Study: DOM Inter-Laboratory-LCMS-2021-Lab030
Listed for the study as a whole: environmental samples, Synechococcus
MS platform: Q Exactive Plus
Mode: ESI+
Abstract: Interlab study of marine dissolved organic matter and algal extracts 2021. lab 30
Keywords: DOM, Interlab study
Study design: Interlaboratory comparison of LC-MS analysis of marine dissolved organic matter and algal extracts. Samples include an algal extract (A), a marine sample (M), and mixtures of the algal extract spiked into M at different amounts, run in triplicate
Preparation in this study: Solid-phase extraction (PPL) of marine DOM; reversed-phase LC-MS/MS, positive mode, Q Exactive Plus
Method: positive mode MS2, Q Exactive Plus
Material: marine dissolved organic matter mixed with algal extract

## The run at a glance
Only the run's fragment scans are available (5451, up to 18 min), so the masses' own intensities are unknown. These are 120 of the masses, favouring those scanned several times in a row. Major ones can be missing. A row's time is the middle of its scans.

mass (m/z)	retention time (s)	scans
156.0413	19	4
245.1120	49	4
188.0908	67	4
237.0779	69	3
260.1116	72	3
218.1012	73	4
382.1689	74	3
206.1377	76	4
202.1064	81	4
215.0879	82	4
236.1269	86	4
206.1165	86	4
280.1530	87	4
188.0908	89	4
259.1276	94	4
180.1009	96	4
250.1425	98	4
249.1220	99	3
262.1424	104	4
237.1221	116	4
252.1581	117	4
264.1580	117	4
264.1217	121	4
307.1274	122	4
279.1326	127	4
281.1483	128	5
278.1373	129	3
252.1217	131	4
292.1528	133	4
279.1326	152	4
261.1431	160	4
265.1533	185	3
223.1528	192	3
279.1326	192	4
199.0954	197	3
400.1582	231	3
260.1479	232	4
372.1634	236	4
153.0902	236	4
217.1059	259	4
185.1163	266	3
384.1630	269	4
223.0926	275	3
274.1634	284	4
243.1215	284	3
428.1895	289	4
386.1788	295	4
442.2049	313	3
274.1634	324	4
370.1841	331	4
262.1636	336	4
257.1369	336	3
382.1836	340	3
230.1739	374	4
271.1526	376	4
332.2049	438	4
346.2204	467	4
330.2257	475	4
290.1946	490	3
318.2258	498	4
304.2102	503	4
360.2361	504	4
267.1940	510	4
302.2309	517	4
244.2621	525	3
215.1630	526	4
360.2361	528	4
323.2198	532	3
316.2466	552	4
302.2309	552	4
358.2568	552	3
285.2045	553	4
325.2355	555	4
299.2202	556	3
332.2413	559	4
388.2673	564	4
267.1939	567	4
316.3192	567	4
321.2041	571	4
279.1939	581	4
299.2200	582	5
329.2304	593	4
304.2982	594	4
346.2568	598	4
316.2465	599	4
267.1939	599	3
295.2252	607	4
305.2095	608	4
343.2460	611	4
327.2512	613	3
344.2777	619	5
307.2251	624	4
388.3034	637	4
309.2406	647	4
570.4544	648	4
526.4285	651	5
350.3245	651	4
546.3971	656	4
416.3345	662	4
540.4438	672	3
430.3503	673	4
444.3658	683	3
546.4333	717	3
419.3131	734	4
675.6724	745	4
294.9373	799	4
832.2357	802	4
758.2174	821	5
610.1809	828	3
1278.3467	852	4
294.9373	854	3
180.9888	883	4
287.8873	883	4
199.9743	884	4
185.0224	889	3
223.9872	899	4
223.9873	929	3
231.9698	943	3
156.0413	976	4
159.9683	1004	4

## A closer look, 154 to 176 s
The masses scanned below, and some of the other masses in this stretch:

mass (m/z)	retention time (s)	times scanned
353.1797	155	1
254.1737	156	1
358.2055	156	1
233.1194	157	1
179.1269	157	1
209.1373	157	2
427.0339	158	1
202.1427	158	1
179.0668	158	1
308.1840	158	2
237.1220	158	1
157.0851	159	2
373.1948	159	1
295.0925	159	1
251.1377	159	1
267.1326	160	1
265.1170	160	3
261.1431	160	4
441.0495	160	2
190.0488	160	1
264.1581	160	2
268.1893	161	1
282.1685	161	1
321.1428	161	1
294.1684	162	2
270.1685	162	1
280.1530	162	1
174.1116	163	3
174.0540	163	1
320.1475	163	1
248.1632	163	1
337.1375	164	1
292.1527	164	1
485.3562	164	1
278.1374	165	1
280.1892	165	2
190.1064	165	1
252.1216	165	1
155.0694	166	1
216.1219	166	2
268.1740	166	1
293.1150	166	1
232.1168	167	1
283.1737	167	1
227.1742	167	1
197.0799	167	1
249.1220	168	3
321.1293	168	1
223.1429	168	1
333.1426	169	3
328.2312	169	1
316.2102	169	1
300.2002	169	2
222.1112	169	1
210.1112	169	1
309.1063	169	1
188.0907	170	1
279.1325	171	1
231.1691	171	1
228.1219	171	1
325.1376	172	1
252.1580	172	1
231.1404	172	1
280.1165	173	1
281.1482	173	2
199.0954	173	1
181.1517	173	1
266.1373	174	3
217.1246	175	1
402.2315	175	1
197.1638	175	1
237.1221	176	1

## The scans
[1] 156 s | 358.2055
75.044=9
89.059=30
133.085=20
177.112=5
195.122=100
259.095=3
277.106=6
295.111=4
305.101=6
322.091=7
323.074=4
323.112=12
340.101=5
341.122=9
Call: Likely formula C14H28O9 ([M+NH4]+, ion C14H32NO9+).
Assigned peaks:
  75.044 C3H7O2+
  89.059 C4H9O2+
  133.085 C6H13O3+
  177.112 C8H17O4+
  195.122 C8H19O5+

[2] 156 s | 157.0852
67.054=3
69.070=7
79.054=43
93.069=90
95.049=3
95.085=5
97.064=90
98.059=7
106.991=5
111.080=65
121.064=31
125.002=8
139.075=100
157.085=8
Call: Ion formula C8H13O3+; adduct and structure open.
Assigned peaks:
  69.070 C5H9+
  79.054 C6H7+
  93.069 C7H9+
  95.085 C7H11+
  97.064 C6H9O+
  111.080 C7H11O+
  121.064 C8H9O+
  139.075 C8H11O2+
  157.085 C8H13O3+ precursor

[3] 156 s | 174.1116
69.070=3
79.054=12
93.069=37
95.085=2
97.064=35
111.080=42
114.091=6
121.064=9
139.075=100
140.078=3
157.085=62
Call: Ion formula C8H16NO3+; adduct and structure open.
Assigned peaks:
  79.054 C6H7+
  93.069 C7H9+
  97.064 C6H9O+
  111.080 C7H11O+
  121.064 C8H9O+
  139.075 C8H11O2+
  157.085 C8H13O3+

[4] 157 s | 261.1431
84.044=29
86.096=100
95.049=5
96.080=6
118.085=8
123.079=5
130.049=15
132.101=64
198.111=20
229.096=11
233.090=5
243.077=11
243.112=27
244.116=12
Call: Likely formula C11H20N2O5 ([M+H]+, ion C11H21N2O5+). Likely class: Carboxylic acids and derivatives.
Assigned peaks:
  84.044 C4H6NO+
  86.096 C5H12N+
  95.049 C6H7O+
  96.080 C6H10N+
  118.085 C5H12NO2+
  123.079 C8H11O+
  130.049 C5H8NO3+
  132.101 C6H14NO2+
  198.111 C10H16NO3+

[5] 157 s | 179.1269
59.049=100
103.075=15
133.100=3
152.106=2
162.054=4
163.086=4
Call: Likely formula C8H18O4 ([M+H]+, ion C8H19O4+). Likely class: Organooxygen compounds.
Assigned peaks:
  59.049 C3H7O+
  103.075 C5H11O2+

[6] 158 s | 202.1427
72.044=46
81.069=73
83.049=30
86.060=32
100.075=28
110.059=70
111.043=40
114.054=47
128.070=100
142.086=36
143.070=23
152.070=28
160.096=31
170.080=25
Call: Likely formula C10H19NO3 ([M+H]+, ion C10H20NO3+).
Assigned peaks:
  72.044 C3H6NO+
  81.069 C6H9+
  83.049 C5H7O+
  86.060 C4H8NO+
  100.075 C5H10NO+
  110.059 C6H8NO+
  111.043 C6H7O2+
  114.054 C5H8NO2+
  128.070 C6H10NO2+
  142.086 C7H12NO2+
  143.070 C7H11O3+
  160.096 C7H14NO3+

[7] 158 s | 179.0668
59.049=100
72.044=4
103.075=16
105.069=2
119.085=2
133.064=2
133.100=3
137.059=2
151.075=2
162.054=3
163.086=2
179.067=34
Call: Likely formula C8H12O3 ([M+Na]+, ion C8H12NaO3+). This ion alone may not settle the call.
Assigned peaks:
  59.049 C3H7O+
  103.075 C5H11O2+
  179.067 C8H12NaO3+ precursor

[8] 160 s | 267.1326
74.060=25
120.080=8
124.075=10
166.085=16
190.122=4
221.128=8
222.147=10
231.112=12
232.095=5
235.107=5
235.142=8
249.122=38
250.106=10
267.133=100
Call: Likely H-Thr-Phe-OH, CC(O)C(N)C(=O)NC(Cc1ccccc1)C(=O)O or a close isomer (C13H18N2O4, [M+H]+). Likely class: Carboxylic acids and derivatives.
Assigned peaks:
  74.060 C3H8NO+
  120.080 C8H10N+
  124.075 C7H10NO+
  166.085 C9H12NO2+
  190.122 C12H16NO+
  221.128 C12H17N2O2+
  231.112 C13H15N2O2+
  232.095 C13H14NO3+
  235.107 C12H15N2O3+
  249.122 C13H17N2O3+
  250.106 C13H16NO4+
  267.133 C13H19N2O4+ precursor
Structure candidates for C13H18N2O4 [M+H]+, most likely first:
  H-Thr-Phe-OH, CC(O)C(N)C(=O)NC(Cc1ccccc1)C(=O)O: 0.50
  not listed: 0.50

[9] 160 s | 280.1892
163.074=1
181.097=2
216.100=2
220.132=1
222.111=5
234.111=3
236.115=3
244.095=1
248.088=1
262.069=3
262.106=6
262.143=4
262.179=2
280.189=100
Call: Ion formula probably C16H26NO3+. A better scan would help confirm this.

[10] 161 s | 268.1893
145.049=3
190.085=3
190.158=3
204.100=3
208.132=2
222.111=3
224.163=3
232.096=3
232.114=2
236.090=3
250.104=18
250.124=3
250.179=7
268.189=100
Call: Ion formula probably C15H26NO3+. The call may need more than this one scan.

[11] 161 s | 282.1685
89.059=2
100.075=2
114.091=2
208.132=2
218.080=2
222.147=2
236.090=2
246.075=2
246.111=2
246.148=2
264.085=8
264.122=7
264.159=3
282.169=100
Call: Ion formula probably C15H24NO4+.

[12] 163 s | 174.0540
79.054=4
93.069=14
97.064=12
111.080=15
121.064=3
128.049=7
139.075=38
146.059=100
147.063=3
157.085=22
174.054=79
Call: [M+H]+ of C10H7NO2; a weak lead is 2-quinolinecarboxylic acid, O=C(O)c1ccc2ccccc2n1 or something close to it.

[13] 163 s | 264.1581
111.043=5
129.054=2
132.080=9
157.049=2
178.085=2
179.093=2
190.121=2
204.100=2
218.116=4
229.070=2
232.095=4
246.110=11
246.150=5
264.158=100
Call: Ion formula probably C15H22NO3+.
Assigned peaks:
  111.043 C6H7O2+
  129.054 C6H9O3+
  132.080 C9H10N+
  178.085 C10H12NO2+
  179.093 C10H13NO2+•
  190.121 C12H16NO+
  204.100 C12H14NO2+
  218.116 C13H16NO2+
  264.158 C15H22NO3+ precursor

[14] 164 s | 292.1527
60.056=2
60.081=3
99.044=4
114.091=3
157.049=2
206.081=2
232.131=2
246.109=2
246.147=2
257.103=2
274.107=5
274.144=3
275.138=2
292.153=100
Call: Ion formula probably C16H22NO4+.
Assigned peaks:
  60.081 C3H10N+
  99.044 C5H7O2+
  114.091 C6H12NO+
  157.049 C7H9O4+
  232.131 C14H18NO2+
  246.147 C15H20NO2+
  292.153 C16H22NO4+ precursor

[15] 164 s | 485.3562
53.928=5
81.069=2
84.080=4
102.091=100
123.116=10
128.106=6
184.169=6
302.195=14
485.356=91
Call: [M+H]+ of C26H48N2O6, probably CC1(C)CC(OC(=O)CCC(=O)OC2CC(C)(C)N(CCO)C(C)(C)C2)CC(C)(C)N1CCO. Likely class: Piperidines.
Assigned peaks:
  84.080 C5H10N+ tetrahydropyridinium (piperidine type)
  102.091 C5H12NO+
  123.116 C9H15+
  128.106 C7H14NO+
  184.169 C11H22NO+ (*C1CC(C)(C)N(CCO)C(C)(C)C1)
  302.195 C15H28NO5+ (*OC(=O)CCC(=O)OC1CC(C)(C)N(CCO)C(C)(C)C1)
  485.356 C26H49N2O6+ precursor
Structure candidates for C26H48N2O6 [M+H]+, most likely first:
  CC1(C)CC(OC(=O)CCC(=O)OC2CC(C)(C)N(CCO)C(C)(C)C2)CC(C)(C)N1CCO: 0.71
  CCON1C(C)(C)CC(OC(=O)CCC(=O)OC2CC(C)(C)N(OCC)C(C)(C)C2)CC1(C)C: 0.04
  not listed: 0.25

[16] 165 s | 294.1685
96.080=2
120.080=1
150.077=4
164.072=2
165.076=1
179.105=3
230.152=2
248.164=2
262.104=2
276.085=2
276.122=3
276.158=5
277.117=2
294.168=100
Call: Ion formula C16H24NO4+; adduct and structure open. A better scan would help confirm this.
Assigned peaks:
  96.080 C6H10N+
  120.080 C8H10N+
  179.105 C11H15O2+
  230.152 C15H20NO+
  248.164 C15H22NO2+
  276.158 C16H22NO3+
  294.168 C16H24NO4+ precursor

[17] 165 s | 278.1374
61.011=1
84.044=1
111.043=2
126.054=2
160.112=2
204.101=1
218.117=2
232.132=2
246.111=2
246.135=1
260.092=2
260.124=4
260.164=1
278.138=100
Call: Ion formula probably C15H20NO4+.
Assigned peaks:
  84.044 C4H6NO+
  111.043 C6H7O2+
  126.054 C6H8NO2+
  160.112 C11H14N+
  204.101 C12H14NO2+
  218.117 C13H16NO2+
  232.132 C14H18NO2+
  246.111 C14H16NO3+
  278.138 C15H20NO4+ precursor

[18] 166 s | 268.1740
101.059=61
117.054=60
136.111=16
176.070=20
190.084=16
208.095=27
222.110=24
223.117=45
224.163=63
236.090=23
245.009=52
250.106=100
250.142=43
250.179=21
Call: Ion formula probably C11H26NO6+. The call may need more than this one scan.

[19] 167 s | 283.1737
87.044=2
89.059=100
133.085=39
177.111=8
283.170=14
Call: Hexaethylene glycol, C12H26O7, [M+H]+, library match (level 2). SMILES OCCOCCOCCOCCOCCOCCO. Belongs to Organooxygen compounds.
Assigned peaks:
  87.044 C4H7O2+
  89.059 C4H9O2+ (*CCOCCO)
  133.085 C6H13O3+ (*CCOCCOCCO)
  177.111 C8H17O4+ (*CCOCCOCCOCCO)

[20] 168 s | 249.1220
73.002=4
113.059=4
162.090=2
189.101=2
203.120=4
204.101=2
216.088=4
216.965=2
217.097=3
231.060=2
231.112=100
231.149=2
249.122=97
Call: Ion formula C13H17N2O3+; adduct and structure open.
Assigned peaks:
  231.112 C13H15N2O2+
  249.122 C13H17N2O3+ precursor

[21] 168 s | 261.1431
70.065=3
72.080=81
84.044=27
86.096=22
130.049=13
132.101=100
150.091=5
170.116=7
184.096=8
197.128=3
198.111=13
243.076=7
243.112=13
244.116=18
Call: Formula C11H20N2O5, ion [M+H]+. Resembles gamma-Glutamylleucine (CC(C)CC(NC(=O)CCC(N)C(=O)O)C(=O)O) but not peak for peak; possibly an isomer. Class: Carboxylic acids and derivatives.
Assigned peaks:
  84.044 C4H6NO+
  86.096 C5H12N+
  130.049 C5H8NO3+
  132.101 C6H14NO2+
  170.116 C9H16NO2+
  198.111 C10H16NO3+
  244.116 C11H18NO5+

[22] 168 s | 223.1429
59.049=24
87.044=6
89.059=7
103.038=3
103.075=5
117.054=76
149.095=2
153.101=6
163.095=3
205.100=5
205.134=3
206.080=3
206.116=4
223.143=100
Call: Ion formula probably C12H19N2O2+.

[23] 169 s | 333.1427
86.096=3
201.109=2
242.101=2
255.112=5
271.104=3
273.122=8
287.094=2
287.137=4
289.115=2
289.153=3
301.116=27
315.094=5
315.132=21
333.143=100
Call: Ion formula C17H21N2O5+; adduct and structure open.
Assigned peaks:
  86.096 C5H12N+
  242.101 C11H16NO5+
  255.112 C15H15N2O2+
  273.122 C15H17N2O3+
  287.137 C16H19N2O3+
  289.153 C16H21N2O3+
  301.116 C16H17N2O4+
  315.132 C17H19N2O4+
  333.143 C17H21N2O5+ precursor

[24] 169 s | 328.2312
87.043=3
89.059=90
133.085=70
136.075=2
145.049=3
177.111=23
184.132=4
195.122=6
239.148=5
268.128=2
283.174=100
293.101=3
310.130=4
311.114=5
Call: Tentatively CCOCCOCCOCCOCCOCCOCCO (C14H30O7, [M+NH4]+). Likely class: Organooxygen compounds.
Assigned peaks:
  89.059 C4H9O2+
  133.085 C6H13O3+
  177.111 C8H17O4+
  195.122 C8H19O5+
  239.148 C10H23O6+
  283.174 C12H27O7+
Structure candidates for C14H30O7 [M+NH4]+, most likely first:
  CCOCCOCCOCCOCCOCCOCCO: 0.62
  not listed: 0.38

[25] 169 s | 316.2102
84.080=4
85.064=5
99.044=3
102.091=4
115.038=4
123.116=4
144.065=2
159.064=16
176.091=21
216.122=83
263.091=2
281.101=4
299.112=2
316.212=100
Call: Tentatively COC(=O)CCC(=O)OCCN1C(C)(C)CC(O)CC1(C)C (C16H29NO5, [M+H]+).
Assigned peaks:
  84.080 C5H10N+
  85.064 C5H9O+
  102.091 C5H12NO+
  115.038 C5H7O3+
  123.116 C9H15+
  159.064 C7H11O4+
  176.091 C7H14NO4+
  216.122 C10H18NO4+
  316.212 C16H30NO5+ precursor
Structure candidates for C16H29NO5 [M+H]+, most likely first:
  COC(=O)CCC(=O)OCCN1C(C)(C)CC(O)CC1(C)C: 0.65
  C=C(CC(=O)OC)OOCCN1C(C)(C)CC(O)CC1(C)C: 0.06
  COC(=O)CCC(=O)OCCN1C(C)(C)CCC(O)C1(C)C: 0.03
  not listed: 0.26

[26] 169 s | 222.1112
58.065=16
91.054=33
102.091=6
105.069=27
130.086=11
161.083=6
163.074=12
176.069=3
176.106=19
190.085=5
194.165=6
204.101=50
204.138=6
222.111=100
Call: Ion formula C12H16NO3+; adduct and structure open.
Assigned peaks:
  58.065 C3H8N+
  91.054 C7H7+
  102.091 C5H12NO+
  105.069 C8H9+
  130.086 C6H12NO2+
  161.083 C10H11NO+•
  163.074 C10H11O2+
  176.069 C10H10NO2+
  176.106 C11H14NO+
  190.085 C11H12NO2+
  204.101 C12H14NO2+
  222.111 C12H16NO3+ precursor

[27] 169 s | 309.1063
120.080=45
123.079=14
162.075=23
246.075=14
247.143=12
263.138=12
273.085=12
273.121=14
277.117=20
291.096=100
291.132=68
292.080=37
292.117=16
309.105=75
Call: Ion formula probably C14H17N2O6+.
Assigned peaks:
  120.080 C8H10N+
  162.075 C6H12NO4+
  246.075 C13H12NO4+
  273.085 C14H13N2O4+
  291.096 C14H15N2O5+
  292.080 C14H14NO6+
  309.105 C14H17N2O6+ precursor

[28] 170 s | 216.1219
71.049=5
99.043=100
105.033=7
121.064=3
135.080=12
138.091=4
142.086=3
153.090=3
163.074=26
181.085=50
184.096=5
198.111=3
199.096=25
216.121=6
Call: Ion formula C10H18NO4+; adduct and structure open.
Assigned peaks:
  71.049 C4H7O+
  99.043 C5H7O2+
  105.033 C7H5O+
  135.080 C9H11O+
  163.074 C10H11O2+
  181.085 C10H13O3+
  184.096 C9H14NO3+
  199.096 C10H15O4+
  216.121 C10H18NO4+ precursor

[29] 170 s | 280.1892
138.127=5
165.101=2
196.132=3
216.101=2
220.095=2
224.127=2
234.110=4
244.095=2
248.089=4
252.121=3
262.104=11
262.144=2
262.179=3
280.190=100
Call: Ion formula probably C16H26NO3+. A better scan would help confirm this.

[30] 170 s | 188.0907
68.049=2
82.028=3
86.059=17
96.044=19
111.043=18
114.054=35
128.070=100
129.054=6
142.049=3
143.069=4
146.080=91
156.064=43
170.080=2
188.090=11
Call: Ion formula C8H14NO4+; adduct and structure open. Likely class: Organooxygen compounds.
Assigned peaks:
  86.059 C4H8NO+
  96.044 C5H6NO+
  111.043 C6H7O2+
  114.054 C5H8NO2+
  128.070 C6H10NO2+
  129.054 C6H9O3+
  143.069 C7H11O3+
  146.080 C6H12NO3+
  156.064 C7H10NO3+
  188.090 C8H14NO4+ precursor

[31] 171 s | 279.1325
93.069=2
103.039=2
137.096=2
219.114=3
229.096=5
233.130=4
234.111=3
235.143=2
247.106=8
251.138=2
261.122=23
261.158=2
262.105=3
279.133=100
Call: Ion formula probably C14H19N2O4+. Possibly formed in the source.
Assigned peaks:
  93.069 C7H9+
  103.039 C4H7O3+
  137.096 C9H13O+
  229.096 C13H13N2O2+
  234.111 C13H16NO3+
  235.143 C13H19N2O2+
  247.106 C13H15N2O3+
  251.138 C13H19N2O3+
  261.122 C14H17N2O3+
  262.105 C14H16NO4+
  279.133 C14H19N2O4+ precursor

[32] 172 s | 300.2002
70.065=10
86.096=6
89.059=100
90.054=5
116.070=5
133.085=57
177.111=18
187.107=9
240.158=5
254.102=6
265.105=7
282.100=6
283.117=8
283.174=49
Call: Appears at about the same time as scan 19, and together they fit one molecule, C12H26O7, as [M+H]+ there and [M+NH4]+ here. Best structure, with high confidence: Hexaethylene glycol, OCCOCCOCCOCCOCCOCCO (C12H26O7, [M+NH4]+). Likely class: Organooxygen compounds.
Assigned peaks:
  89.059 C4H9O2+ (*CCOCCO)
  133.085 C6H13O3+ (*CCOCCOCCO)
  283.174 C12H27O7+
Structure candidates for C12H26O7 [M+NH4]+, most likely first:
  Hexaethylene glycol, OCCOCCOCCOCCOCCOCCO: 0.92
  not listed: 0.08

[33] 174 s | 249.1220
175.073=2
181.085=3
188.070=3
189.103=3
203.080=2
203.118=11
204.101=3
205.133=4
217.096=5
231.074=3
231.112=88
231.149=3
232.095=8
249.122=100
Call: Ion formula C13H17N2O3+; adduct and structure open.
Assigned peaks:
  205.133 C12H17N2O+
  217.096 C12H13N2O2+
  231.112 C13H15N2O2+
  232.095 C13H14NO3+
  249.122 C13H17N2O3+ precursor

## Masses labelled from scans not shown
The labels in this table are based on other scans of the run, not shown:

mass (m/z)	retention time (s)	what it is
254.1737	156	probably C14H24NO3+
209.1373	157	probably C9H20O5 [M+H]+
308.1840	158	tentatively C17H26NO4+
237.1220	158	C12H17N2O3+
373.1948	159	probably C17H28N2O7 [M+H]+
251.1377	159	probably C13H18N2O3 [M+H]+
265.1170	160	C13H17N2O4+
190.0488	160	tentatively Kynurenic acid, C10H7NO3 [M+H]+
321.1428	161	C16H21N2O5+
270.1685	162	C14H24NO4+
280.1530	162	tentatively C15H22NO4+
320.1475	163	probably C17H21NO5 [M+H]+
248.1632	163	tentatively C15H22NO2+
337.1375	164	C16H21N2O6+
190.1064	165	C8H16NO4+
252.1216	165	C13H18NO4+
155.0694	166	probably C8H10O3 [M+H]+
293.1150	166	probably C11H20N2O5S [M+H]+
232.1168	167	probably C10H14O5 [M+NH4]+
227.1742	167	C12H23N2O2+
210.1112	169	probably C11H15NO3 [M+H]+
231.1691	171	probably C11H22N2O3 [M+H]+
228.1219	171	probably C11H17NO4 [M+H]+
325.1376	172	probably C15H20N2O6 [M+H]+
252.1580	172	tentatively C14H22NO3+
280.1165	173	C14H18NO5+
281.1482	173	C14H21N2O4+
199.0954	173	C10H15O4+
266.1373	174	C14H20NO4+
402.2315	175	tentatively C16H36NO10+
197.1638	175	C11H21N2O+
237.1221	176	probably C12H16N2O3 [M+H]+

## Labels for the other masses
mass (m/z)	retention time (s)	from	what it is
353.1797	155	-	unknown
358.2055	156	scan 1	probably C14H28O9 [M+NH4]+
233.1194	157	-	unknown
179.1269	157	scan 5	probably C8H18O4 [M+H]+
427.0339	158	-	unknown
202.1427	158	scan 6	probably C10H19NO3 [M+H]+
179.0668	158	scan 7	probably C8H12O3 [M+Na]+
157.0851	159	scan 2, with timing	probably [M+H]+ of the molecule that gives 179.0668 (C8H12O3)
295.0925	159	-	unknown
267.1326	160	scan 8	likely H-Thr-Phe-OH or an isomer, C13H18N2O4 [M+H]+
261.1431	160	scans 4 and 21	tentatively gamma-Glutamylleucine or an isomer, C11H20N2O5 [M+H]+
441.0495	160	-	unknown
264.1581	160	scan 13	tentatively C15H22NO3+
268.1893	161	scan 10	tentatively C15H26NO3+
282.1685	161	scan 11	tentatively C15H24NO4+
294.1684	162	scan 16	probably C16H24NO4+
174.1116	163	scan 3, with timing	probably [M+NH4]+ of the molecule that gives 179.0668 (C8H12O3)
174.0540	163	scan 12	tentatively 2-quinolinecarboxylic acid or an isomer, C10H7NO2 [M+H]+
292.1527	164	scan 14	tentatively C16H22NO4+
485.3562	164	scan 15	likely CC1(C)CC(OC(=O)CCC(=O)OC2CC(C)(C)N(CCO)C(C)(C)C2)CC(C)(C)N1CCO, C26H48N2O6 [M+H]+, usually a lab contaminant
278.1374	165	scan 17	tentatively C15H20NO4+
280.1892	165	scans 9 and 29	tentatively C16H26NO3+
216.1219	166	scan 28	C10H18NO4+
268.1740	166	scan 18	tentatively C11H26NO6+
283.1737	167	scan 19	putatively Hexaethylene glycol, C12H26O7 [M+H]+, usually a lab contaminant
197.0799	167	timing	probably [M+H-H2O]+ of the molecule that gives 232.1168 (C10H14O5)
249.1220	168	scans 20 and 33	C13H17N2O3+
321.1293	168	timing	probably [M+K]+ of the molecule that gives 283.1737 (putatively Hexaethylene glycol), usually a lab contaminant
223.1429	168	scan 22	tentatively C12H19N2O2+
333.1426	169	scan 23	C17H21N2O5+
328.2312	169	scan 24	tentatively CCOCCOCCOCCOCCOCCOCCO, C14H30O7 [M+NH4]+, usually a lab contaminant
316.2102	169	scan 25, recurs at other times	tentatively COC(=O)CCC(=O)OCCN1C(C)(C)CC(O)CC1(C)C, C16H29NO5 [M+H]+, usually a lab contaminant (perhaps background, or a peak's tail)
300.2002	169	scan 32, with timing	probably [M+NH4]+ of the molecule that gives 283.1737 (putatively Hexaethylene glycol), usually a lab contaminant
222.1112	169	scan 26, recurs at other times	C12H16NO3+ (perhaps background, or a peak's tail)
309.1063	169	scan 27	tentatively C14H17N2O6+
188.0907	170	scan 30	C8H14NO4+
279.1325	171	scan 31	tentatively C14H19N2O4+
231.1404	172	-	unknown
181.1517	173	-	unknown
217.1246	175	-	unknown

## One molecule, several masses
- At 158 s, 3 masses probably come from one molecule, C8H12O3: 179.0668 [M+Na]+, 157.0851 [M+H]+ and 174.1116 [M+NH4]+.
- At 167 s, 2 masses probably come from one molecule, C10H14O5: 232.1168 [M+NH4]+ and 197.0799 [M+H-H2O]+.
- At 167 s, 3 masses probably come from one molecule, putatively Hexaethylene glycol (C12H26O7), usually a lab contaminant: 283.1737 [M+H]+, 300.2002 [M+NH4]+ and 321.1293 [M+K]+.